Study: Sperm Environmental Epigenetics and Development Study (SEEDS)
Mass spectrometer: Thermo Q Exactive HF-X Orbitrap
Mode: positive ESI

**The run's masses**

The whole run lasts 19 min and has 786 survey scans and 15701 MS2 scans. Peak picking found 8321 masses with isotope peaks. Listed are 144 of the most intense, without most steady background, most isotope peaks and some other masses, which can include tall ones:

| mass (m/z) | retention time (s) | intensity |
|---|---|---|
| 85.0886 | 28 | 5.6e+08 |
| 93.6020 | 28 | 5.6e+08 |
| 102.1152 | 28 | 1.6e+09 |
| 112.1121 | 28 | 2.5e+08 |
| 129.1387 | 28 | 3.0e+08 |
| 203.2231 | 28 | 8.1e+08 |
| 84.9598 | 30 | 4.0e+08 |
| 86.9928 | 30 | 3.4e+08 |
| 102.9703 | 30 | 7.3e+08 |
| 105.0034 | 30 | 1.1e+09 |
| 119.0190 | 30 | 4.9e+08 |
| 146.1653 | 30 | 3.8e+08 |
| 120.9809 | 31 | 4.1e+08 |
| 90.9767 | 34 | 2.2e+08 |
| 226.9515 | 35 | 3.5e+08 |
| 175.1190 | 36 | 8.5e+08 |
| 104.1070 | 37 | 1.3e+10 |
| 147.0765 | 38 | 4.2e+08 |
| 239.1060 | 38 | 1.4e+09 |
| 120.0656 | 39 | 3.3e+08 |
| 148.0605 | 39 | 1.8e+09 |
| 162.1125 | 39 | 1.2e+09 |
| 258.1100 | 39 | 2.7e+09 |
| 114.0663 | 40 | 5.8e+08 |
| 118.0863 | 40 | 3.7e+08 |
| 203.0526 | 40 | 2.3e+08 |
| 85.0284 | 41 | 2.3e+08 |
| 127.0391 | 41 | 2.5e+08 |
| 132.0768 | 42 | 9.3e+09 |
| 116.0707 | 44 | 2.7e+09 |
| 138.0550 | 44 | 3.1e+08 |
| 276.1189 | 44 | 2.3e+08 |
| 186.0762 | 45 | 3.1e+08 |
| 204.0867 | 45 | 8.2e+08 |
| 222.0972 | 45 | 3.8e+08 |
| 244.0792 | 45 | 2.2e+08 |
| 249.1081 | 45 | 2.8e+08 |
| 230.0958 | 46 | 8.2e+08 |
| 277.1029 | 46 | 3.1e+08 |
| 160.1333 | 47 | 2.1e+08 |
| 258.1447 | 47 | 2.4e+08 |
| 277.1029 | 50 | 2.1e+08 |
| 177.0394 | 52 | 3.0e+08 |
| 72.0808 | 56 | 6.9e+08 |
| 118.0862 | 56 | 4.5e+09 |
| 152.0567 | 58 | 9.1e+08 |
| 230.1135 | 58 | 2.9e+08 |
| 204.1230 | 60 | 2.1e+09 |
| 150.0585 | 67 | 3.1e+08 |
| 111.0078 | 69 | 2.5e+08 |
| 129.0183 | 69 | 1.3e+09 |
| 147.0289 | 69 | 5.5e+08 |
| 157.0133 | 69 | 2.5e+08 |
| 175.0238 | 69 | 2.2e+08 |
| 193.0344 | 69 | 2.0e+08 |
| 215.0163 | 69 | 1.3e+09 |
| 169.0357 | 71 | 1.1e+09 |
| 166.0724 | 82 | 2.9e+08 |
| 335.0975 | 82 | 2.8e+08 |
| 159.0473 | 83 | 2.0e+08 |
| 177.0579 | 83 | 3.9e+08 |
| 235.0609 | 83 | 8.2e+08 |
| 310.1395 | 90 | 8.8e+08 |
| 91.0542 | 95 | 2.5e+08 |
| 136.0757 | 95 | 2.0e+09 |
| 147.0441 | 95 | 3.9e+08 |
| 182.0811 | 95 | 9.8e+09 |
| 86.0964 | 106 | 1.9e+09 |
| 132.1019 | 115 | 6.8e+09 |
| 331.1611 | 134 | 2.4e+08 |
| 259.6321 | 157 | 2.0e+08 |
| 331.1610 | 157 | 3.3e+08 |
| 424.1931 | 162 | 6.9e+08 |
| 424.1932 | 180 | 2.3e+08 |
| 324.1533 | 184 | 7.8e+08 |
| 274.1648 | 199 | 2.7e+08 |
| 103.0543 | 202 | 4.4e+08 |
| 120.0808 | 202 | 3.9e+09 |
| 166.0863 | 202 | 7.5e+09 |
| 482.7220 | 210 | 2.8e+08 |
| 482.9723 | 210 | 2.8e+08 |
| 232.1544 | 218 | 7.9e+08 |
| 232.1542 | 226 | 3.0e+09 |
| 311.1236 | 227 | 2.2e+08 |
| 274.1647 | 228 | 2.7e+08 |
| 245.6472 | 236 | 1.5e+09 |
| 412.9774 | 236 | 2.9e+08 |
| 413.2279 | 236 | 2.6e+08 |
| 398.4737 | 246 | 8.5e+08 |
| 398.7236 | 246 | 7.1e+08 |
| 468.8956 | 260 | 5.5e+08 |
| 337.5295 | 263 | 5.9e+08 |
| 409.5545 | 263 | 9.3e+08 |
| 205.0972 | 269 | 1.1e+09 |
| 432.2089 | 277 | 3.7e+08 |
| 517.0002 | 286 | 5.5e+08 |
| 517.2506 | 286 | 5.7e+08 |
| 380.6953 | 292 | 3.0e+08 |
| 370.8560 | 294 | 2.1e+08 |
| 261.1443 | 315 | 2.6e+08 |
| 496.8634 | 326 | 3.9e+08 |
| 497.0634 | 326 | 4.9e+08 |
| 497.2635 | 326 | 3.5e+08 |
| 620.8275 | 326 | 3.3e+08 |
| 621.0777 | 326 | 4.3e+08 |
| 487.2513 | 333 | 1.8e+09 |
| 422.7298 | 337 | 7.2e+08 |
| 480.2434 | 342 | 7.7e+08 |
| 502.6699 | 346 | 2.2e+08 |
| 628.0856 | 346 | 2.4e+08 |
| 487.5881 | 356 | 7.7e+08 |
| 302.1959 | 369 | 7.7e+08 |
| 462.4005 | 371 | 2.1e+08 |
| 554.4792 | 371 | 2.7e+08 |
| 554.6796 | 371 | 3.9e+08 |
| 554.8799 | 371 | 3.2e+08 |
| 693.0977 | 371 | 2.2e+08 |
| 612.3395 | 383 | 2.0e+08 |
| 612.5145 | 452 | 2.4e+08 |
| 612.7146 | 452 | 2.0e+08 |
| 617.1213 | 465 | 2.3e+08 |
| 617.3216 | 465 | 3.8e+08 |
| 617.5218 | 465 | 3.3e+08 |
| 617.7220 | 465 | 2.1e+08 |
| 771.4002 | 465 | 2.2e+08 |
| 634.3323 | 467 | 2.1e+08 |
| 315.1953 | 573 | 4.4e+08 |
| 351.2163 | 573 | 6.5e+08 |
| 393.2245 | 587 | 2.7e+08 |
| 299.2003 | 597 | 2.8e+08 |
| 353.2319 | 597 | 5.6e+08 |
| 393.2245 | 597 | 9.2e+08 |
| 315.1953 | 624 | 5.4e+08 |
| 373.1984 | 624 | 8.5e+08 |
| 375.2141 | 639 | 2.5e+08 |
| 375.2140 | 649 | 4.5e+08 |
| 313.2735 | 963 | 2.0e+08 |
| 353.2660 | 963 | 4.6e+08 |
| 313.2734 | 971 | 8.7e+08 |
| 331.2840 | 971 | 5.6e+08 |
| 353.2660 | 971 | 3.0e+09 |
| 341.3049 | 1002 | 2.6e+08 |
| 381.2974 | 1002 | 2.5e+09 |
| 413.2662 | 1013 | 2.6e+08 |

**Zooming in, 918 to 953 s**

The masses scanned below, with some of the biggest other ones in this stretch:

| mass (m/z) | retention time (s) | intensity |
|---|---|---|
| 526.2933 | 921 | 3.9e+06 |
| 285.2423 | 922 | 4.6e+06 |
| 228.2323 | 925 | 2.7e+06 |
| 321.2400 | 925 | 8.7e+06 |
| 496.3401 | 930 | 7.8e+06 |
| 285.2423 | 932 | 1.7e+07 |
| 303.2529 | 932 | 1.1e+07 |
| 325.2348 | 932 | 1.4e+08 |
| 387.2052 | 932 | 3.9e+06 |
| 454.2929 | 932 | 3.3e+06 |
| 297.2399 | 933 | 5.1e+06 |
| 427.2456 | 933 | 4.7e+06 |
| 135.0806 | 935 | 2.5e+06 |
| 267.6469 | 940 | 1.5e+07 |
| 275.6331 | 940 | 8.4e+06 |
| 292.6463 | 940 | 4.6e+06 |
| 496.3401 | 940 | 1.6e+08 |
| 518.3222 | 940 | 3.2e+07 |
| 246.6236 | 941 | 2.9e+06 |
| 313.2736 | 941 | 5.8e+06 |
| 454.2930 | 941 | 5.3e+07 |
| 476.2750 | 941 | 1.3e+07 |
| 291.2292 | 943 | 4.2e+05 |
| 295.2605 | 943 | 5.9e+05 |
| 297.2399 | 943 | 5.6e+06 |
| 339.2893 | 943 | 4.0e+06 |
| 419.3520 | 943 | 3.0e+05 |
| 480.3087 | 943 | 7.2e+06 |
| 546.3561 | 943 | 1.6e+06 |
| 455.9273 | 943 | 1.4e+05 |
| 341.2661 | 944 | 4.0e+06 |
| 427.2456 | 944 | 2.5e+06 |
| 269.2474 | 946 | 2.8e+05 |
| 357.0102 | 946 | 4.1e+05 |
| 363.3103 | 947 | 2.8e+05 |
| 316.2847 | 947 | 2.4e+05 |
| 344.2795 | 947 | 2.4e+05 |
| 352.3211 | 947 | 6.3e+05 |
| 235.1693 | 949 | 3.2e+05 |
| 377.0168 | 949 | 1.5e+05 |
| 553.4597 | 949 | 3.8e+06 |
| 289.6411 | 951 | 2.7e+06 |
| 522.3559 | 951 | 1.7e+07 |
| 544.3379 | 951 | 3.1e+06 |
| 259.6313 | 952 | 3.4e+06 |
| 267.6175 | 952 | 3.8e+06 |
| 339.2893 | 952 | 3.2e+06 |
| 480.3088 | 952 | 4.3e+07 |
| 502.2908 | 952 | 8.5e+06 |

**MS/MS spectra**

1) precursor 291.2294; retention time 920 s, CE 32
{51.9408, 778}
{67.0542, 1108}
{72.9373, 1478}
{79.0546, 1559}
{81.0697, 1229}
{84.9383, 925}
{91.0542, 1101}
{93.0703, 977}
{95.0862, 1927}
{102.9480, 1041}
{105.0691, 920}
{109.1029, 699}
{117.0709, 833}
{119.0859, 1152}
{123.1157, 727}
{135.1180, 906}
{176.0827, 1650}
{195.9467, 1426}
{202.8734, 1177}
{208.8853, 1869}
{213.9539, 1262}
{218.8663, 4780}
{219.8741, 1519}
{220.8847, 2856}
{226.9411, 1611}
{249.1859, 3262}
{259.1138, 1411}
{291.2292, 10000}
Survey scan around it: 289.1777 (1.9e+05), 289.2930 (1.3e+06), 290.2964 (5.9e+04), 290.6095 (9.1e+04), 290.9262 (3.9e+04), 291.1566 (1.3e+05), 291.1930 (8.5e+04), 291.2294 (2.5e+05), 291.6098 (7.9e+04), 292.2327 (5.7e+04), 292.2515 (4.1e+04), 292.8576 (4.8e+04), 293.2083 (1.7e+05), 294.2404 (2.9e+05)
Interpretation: Tentative composition C17H32NaO2+. This ion alone may not settle the call. The spectrum may be mixed.

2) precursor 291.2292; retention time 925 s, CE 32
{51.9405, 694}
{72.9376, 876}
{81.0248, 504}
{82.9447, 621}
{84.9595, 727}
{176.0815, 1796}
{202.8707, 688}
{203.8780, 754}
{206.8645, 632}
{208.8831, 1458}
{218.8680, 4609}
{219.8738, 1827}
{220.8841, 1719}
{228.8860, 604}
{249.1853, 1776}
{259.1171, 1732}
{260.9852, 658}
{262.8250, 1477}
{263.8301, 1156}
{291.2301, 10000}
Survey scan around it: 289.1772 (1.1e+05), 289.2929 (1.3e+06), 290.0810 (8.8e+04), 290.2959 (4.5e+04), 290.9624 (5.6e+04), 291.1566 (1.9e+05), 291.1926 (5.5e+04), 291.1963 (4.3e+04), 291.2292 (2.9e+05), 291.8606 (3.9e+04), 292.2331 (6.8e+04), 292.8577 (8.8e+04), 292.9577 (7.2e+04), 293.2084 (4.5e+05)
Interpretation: Composition C17H32NaO2+; not identified further. This ion alone may not settle the call. The spectrum may be mixed.

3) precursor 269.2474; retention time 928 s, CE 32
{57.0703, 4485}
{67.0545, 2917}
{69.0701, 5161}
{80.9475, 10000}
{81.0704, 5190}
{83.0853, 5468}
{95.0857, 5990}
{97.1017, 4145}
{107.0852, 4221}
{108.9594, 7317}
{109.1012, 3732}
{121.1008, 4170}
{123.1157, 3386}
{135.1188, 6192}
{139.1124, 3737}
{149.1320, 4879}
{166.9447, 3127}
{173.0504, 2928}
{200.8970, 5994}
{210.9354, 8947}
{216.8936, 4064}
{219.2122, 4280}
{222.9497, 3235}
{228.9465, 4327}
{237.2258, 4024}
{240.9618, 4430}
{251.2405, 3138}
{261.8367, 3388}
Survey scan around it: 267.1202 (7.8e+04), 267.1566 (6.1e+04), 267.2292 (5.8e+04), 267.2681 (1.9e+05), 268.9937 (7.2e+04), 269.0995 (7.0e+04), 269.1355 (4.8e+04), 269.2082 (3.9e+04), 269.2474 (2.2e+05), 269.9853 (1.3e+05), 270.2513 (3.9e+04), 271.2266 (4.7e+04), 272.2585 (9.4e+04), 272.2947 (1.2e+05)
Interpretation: Composition C17H33O2+; not identified further. The spectrum may be mixed.

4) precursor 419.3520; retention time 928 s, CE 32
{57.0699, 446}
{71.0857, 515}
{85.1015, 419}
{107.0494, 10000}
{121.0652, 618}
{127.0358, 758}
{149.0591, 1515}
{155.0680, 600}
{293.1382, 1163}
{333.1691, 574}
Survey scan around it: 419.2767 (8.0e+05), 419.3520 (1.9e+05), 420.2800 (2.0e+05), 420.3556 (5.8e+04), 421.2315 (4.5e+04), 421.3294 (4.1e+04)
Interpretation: [M+H]+ of C27H46O3; probably octadecyl 3-(4-hydroxyphenyl)propanoate, CCCCCCCCCCCCCCCCCCOC(=O)CCc1ccc(O)cc1 or a near isomer. Confidence 0.71. The spectrum may be mixed.
Fragment ions:
  149.0591 C9H9O2+
  121.0652 C8H9O+
  107.0494 C7H7O+
  85.1015 C6H13+
  71.0857 C5H11+
  57.0699 C4H9+

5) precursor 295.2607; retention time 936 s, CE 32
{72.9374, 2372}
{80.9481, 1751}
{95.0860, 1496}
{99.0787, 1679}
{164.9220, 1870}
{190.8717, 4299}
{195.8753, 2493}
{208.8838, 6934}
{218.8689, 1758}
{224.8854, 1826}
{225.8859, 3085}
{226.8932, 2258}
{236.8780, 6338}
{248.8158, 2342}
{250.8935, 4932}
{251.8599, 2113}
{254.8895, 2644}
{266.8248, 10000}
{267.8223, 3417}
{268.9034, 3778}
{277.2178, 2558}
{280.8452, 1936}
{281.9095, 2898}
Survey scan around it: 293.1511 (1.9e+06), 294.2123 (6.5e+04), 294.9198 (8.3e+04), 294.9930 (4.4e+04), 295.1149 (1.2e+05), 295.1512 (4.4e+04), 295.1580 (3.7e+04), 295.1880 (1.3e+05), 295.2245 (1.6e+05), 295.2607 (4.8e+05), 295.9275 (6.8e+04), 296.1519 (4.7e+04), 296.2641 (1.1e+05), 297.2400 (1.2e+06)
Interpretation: Reads as inorganic or metal-containing ion. Confidence 0.80. The spectrum may be mixed.

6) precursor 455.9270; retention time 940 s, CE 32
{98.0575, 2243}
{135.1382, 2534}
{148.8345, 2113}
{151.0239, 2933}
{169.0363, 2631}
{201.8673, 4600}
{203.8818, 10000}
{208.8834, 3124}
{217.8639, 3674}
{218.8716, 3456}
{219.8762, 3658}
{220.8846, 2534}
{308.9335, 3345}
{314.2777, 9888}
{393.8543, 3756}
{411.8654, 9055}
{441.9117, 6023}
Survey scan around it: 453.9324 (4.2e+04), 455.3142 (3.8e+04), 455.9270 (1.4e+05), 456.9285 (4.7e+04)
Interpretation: Reads as inorganic or metal-containing ion. Confidence 0.80.

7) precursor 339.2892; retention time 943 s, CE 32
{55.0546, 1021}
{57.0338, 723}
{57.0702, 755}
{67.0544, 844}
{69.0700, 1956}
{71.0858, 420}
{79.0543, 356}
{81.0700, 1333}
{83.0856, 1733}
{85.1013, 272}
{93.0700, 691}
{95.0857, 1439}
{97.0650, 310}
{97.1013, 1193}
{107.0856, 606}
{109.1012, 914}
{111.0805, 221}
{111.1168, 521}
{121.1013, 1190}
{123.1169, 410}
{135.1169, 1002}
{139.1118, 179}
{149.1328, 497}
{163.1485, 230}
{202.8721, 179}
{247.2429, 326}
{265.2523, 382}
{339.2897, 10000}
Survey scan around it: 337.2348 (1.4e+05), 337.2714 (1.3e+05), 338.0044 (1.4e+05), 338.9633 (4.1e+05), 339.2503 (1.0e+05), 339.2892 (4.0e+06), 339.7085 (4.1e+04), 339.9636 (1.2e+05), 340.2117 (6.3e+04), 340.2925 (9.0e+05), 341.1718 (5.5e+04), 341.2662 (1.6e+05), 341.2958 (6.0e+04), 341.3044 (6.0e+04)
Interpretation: Composition C21H39O3+; not identified further. Confidence 1.00. Likely class: Glycerolipids.
Fragment ions:
  339.2897 C21H39O3+ (precursor)
  265.2523 C18H33O+ loss of C3H6O2
  247.2429 C18H31+ loss of C3H8O3
  163.1485 C12H19+
  149.1328 C11H17+
  139.1118 C9H15O+
  135.1169 C10H15+
  123.1169 C9H15+
  121.1013 C9H13+
  111.1168 C8H15+
  111.0805 C7H11O+
  109.1012 C8H13+
  107.0856 C8H11+
  97.1013 C7H13+
  97.0650 C6H9O+
  95.0857 C7H11+
  93.0700 C7H9+
  85.1013 C6H13+
  83.0856 C6H11+
  81.0700 C6H9+
  79.0543 C6H7+
  71.0858 C5H11+
  69.0700 C5H9+
  67.0544 C5H7+
  57.0702 C4H9+
  57.0338 C3H5O+
  55.0546 C4H7+

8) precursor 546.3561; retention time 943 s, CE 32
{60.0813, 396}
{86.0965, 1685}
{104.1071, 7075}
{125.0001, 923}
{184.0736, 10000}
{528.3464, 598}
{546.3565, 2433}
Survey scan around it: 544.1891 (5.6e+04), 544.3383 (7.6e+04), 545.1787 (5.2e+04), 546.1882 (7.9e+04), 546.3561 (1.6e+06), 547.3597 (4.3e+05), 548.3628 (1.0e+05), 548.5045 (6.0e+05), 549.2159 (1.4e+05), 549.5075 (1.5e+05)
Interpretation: Level 3: LPC 20:3 | C28H52NO7P | [M+H]+.
Fragment ions:
  546.3565 C28H53NO7P+ (precursor)
  528.3464 C28H51NO6P+ loss of H2O
  184.0736 C5H15NO4P+
  125.0001 C2H6O4P+
  104.1071 C5H14NO+
  86.0965 C5H12N+

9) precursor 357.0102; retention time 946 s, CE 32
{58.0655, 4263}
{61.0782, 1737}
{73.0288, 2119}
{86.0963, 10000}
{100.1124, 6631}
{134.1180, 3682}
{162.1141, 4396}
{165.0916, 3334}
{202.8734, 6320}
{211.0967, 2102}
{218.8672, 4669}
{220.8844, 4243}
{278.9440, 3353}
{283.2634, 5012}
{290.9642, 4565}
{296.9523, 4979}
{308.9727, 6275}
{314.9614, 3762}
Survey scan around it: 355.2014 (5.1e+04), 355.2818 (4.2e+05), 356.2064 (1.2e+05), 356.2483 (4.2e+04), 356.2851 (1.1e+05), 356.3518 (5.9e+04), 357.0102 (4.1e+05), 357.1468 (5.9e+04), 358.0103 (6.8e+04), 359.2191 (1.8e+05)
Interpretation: Reads as inorganic or metal-containing ion. Confidence 0.80.

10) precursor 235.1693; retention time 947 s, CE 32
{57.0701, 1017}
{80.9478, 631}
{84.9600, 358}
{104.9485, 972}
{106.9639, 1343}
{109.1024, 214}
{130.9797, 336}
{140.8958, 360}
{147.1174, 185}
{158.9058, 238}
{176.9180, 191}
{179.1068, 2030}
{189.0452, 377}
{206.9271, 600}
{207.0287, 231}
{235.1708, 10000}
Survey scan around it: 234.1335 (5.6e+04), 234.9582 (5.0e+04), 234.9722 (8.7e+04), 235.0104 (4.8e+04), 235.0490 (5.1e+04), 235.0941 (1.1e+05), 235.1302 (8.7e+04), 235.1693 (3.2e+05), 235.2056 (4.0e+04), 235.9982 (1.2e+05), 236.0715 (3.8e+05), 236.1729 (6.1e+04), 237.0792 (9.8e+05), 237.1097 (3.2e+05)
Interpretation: Composition C15H23O2+; not identified further. The spectrum may be mixed.

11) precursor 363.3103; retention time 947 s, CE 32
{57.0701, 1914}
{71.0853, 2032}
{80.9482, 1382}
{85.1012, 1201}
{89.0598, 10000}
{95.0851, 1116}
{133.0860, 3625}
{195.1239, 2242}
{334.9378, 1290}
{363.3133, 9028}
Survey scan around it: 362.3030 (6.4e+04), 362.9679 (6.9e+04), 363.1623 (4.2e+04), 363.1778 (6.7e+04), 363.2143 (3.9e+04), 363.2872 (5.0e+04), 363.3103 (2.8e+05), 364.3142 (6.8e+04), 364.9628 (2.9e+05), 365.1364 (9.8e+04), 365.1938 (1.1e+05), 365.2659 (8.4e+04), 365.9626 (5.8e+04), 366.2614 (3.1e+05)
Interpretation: Level 3: C20H42O5 | [M+H]+ | 3,6,9,12-Tetraoxatetracosan-1-ol or isomer | CCCCCCCCCCCCOCCOCCOCCOCCO Chain isomers are possible.
Fragment ions:
  363.3133 C20H43O5+ (precursor)
  85.1012 C6H13+
  71.0853 C5H11+
  57.0701 C4H9+

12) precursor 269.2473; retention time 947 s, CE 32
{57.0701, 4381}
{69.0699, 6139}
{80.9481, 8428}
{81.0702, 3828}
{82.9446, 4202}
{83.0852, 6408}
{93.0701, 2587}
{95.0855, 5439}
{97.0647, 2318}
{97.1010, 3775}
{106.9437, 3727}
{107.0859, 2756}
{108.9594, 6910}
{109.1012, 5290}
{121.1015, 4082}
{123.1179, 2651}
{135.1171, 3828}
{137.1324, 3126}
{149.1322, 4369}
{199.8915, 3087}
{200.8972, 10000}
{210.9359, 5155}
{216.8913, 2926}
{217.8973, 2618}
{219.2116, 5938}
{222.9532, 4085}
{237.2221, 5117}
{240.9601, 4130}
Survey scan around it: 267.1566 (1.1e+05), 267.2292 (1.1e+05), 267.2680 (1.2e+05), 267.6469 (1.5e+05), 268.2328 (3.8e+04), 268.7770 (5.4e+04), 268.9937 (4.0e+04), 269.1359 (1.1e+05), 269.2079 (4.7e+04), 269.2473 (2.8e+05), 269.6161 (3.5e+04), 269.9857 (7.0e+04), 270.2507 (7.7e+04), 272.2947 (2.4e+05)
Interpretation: Composition C17H33O2+; not identified further. Confidence 0.93. The spectrum may be mixed.
Fragment ions:
  237.2221 C16H29O+ loss of CH4O
  219.2116 C16H27+
  137.1324 C10H17+
  135.1171 C10H15+
  123.1179 C9H15+
  121.1015 C9H13+
  109.1012 C8H13+
  107.0859 C8H11+
  97.1010 C7H13+
  97.0647 C6H9O+
  95.0855 C7H11+
  93.0701 C7H9+
  83.0852 C6H11+
  81.0702 C6H9+
  69.0699 C5H9+
  57.0701 C4H9+

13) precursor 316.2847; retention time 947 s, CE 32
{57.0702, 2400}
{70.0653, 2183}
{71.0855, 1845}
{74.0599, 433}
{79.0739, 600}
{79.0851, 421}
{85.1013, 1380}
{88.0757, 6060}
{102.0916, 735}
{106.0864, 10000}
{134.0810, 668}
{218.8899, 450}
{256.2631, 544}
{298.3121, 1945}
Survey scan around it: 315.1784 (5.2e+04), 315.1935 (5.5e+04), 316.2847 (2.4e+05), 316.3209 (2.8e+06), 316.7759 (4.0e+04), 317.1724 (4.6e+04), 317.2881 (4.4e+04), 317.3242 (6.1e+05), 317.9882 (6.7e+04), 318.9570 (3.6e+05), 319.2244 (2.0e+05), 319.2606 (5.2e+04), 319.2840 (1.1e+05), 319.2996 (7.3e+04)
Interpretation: Ion C18H38NO3+, likely [M+H]+ of C18H37NO3; structure open. Confidence 0.70. The spectrum may be mixed.
Fragment ions:
  256.2631 C16H34NO+ loss of C2H4O2
  134.0810 C5H12NO3+
  106.0864 C4H12NO2+
  102.0916 C5H12NO+
  88.0757 C4H10NO+
  85.1013 C6H13+
  74.0599 C3H8NO+
  71.0855 C5H11+
  70.0653 C4H8N+
  57.0702 C4H9+
Ranked candidates for C18H37NO3 [M+H]+:
  N,N-bis(2-hydroxyethyl)tetradecanamide, CCCCCCCCCCCCCC(=O)N(CCO)CCO, p=0.25
  not listed, p=0.75

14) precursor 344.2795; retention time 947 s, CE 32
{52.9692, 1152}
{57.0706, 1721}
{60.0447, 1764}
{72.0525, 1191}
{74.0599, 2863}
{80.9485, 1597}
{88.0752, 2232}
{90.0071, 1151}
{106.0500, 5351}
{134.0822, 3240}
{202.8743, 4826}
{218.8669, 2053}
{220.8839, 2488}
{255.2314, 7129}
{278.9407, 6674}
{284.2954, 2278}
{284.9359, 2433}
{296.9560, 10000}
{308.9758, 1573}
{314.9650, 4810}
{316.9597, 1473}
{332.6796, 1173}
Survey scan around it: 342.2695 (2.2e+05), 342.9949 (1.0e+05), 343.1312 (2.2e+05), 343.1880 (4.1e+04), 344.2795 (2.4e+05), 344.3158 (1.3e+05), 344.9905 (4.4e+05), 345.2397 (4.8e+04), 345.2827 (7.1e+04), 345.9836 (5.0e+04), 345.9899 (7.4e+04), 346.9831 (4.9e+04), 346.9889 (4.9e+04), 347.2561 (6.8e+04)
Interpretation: Composition C19H38NO4+; not identified further. This scan alone may not settle the call. The spectrum may be mixed.

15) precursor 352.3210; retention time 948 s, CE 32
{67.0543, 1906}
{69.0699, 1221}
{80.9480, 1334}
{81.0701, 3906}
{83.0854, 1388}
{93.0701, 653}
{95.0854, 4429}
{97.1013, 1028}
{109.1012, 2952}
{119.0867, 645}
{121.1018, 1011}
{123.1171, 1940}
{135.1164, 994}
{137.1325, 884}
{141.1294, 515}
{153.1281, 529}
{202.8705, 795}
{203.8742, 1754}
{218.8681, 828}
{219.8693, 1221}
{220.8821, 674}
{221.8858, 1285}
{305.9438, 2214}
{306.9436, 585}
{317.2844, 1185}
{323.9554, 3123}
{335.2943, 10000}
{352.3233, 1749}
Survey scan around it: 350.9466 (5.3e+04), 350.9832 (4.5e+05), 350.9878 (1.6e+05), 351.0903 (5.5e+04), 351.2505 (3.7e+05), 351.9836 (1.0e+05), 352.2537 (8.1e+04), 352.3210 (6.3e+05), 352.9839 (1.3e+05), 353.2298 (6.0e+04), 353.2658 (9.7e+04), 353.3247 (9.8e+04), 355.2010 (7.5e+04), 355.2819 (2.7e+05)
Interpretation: Composition C22H42NO2+; not identified further. Confidence 0.99.
Fragment ions:
  352.3233 C22H42NO2+ (precursor)
  335.2943 C22H39O2+ loss of NH3
  317.2844 C22H37O+ loss of H2O + NH3
  153.1281 C10H17O+
  137.1325 C10H17+
  135.1164 C10H15+
  123.1171 C9H15+
  121.1018 C9H13+
  109.1012 C8H13+
  97.1013 C7H13+
  95.0854 C7H11+
  93.0701 C7H9+
  83.0854 C6H11+
  81.0701 C6H9+
  69.0699 C5H9+
  67.0543 C5H7+

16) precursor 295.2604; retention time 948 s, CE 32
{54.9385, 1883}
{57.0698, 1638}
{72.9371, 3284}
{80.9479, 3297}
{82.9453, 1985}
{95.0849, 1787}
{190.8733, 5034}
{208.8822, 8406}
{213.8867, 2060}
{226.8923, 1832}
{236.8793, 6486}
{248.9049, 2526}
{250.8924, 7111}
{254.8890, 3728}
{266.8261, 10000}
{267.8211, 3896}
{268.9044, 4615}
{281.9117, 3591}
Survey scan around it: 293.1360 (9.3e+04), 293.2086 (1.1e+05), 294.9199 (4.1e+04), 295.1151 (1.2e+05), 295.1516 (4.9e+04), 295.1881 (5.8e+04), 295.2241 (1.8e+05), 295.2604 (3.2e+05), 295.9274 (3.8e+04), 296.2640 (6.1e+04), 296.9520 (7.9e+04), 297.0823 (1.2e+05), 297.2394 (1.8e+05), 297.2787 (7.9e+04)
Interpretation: Reads as inorganic or metal-containing ion. Confidence 0.80. The spectrum may be mixed.

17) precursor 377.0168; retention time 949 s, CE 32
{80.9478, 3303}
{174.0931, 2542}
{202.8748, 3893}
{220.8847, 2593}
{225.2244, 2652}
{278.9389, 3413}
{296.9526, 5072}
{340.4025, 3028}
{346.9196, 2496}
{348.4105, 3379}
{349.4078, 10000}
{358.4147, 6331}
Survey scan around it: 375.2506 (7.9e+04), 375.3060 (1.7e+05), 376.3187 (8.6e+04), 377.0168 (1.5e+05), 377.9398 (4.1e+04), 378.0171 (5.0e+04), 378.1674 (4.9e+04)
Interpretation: Reads as inorganic or metal-containing ion. This scan alone may not settle the call. Confidence 0.78.

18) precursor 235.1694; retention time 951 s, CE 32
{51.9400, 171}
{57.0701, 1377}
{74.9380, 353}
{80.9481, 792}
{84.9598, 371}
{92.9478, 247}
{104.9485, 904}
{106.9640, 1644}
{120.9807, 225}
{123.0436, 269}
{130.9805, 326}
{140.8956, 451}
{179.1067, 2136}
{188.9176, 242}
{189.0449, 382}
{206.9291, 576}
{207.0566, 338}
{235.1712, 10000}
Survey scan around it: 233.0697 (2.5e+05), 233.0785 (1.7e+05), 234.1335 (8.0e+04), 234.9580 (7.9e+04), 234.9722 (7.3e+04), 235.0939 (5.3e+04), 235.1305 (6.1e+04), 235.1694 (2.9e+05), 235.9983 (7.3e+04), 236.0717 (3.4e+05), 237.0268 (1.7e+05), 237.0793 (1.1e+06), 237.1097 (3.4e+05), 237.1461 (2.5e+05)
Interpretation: Neutral losses: C4H8 to 179.1067. Low-mass fragments fit 57.0701 C4H9+.

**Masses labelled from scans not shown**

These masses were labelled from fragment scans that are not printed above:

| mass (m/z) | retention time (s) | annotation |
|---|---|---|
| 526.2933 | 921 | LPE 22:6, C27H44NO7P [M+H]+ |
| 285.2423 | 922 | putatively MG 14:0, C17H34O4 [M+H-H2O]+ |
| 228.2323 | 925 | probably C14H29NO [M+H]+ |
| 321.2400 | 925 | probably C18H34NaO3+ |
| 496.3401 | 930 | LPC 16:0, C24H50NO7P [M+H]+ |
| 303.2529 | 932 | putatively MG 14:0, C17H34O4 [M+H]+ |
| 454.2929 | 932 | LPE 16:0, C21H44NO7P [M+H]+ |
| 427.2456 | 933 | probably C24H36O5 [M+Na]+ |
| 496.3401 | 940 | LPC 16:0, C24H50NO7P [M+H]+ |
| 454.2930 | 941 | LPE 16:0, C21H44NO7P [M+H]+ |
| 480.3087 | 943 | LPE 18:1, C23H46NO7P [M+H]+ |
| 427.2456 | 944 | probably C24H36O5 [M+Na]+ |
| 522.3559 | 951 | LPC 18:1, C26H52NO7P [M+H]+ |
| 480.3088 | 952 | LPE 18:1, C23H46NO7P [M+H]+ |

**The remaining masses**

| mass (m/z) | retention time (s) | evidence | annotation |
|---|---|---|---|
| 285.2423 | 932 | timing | probably [M+H-H2O]+ of the molecule that gives 303.2529 (putatively MG 14:0) |
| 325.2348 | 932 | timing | probably [M+Na]+ of the molecule that gives 303.2529 (putatively MG 14:0) |
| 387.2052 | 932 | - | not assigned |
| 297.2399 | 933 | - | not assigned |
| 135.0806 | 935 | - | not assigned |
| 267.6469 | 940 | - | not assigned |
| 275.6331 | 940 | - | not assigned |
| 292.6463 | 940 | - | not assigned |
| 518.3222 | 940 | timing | probably [M+Na]+ of the molecule that gives 496.3401 (LPC 16:0) |
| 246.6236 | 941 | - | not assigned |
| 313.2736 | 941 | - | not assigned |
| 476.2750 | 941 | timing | probably [M+Na]+ of the molecule that gives 454.2930 (LPE 16:0) |
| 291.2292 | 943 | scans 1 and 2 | tentatively C17H32NaO2+ (the spectrum may be mixed) |
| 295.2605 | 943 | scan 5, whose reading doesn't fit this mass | not assigned |
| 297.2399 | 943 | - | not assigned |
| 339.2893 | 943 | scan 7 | C21H39O3+ |
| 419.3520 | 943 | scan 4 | likely octadecyl 3-(4-hydroxyphenyl)propanoate or an isomer, C27H46O3 [M+H]+ (the spectrum may be mixed), usually a lab contaminant |
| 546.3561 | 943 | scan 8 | LPC 20:3, C28H52NO7P [M+H]+ |
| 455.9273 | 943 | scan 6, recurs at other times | probably an inorganic or metal-containing ion (perhaps background, or a peak's tail) |
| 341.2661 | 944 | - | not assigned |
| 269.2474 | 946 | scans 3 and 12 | probably C17H33O2+ (the spectrum may be mixed) |
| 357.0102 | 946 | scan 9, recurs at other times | probably an inorganic or metal-containing ion (perhaps background, or a peak's tail) |
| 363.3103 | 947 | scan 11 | tentatively 3,6,9,12-Tetraoxatetracosan-1-ol or an isomer, C20H42O5 [M+H]+, usually a lab contaminant |
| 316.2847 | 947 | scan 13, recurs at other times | probably C18H37NO3 [M+H]+ (the spectrum may be mixed) (perhaps background, or a peak's tail) |
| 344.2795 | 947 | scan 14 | probably C19H38NO4+ (the spectrum may be mixed) |
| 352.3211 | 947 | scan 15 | C22H42NO2+ |
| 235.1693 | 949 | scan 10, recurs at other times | probably C15H23O2+ (the spectrum may be mixed) (perhaps background, or a peak's tail) |
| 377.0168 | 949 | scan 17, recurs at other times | probably an inorganic or metal-containing ion (perhaps background, or a peak's tail) |
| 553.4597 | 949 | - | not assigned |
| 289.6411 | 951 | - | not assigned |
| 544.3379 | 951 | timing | probably [M+Na]+ of the molecule that gives 522.3559 (LPC 18:1) |
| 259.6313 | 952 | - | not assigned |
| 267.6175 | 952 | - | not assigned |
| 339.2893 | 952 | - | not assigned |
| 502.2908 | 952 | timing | probably [M+Na]+ of the molecule that gives 480.3088 (LPE 18:1) |

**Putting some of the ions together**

- At 932 s, 3 masses probably come from one molecule, putatively MG 14:0 (C17H34O4): 303.2529 [M+H]+, 325.2348 [M+Na]+ and 285.2423 [M+H-H2O]+.
- At 940 s, 2 masses probably come from one molecule, LPC 16:0 (C24H50NO7P): 496.3401 [M+H]+ and 518.3222 [M+Na]+.
- At 941 s, 2 masses probably come from one molecule, LPE 16:0 (C21H44NO7P): 454.2930 [M+H]+ and 476.2750 [M+Na]+.
- At 951 s, 2 masses probably come from one molecule, LPC 18:1 (C26H52NO7P): 522.3559 [M+H]+ and 544.3379 [M+Na]+.
- At 952 s, 2 masses probably come from one molecule, LPE 18:1 (C23H46NO7P): 480.3088 [M+H]+ and 502.2908 [M+Na]+.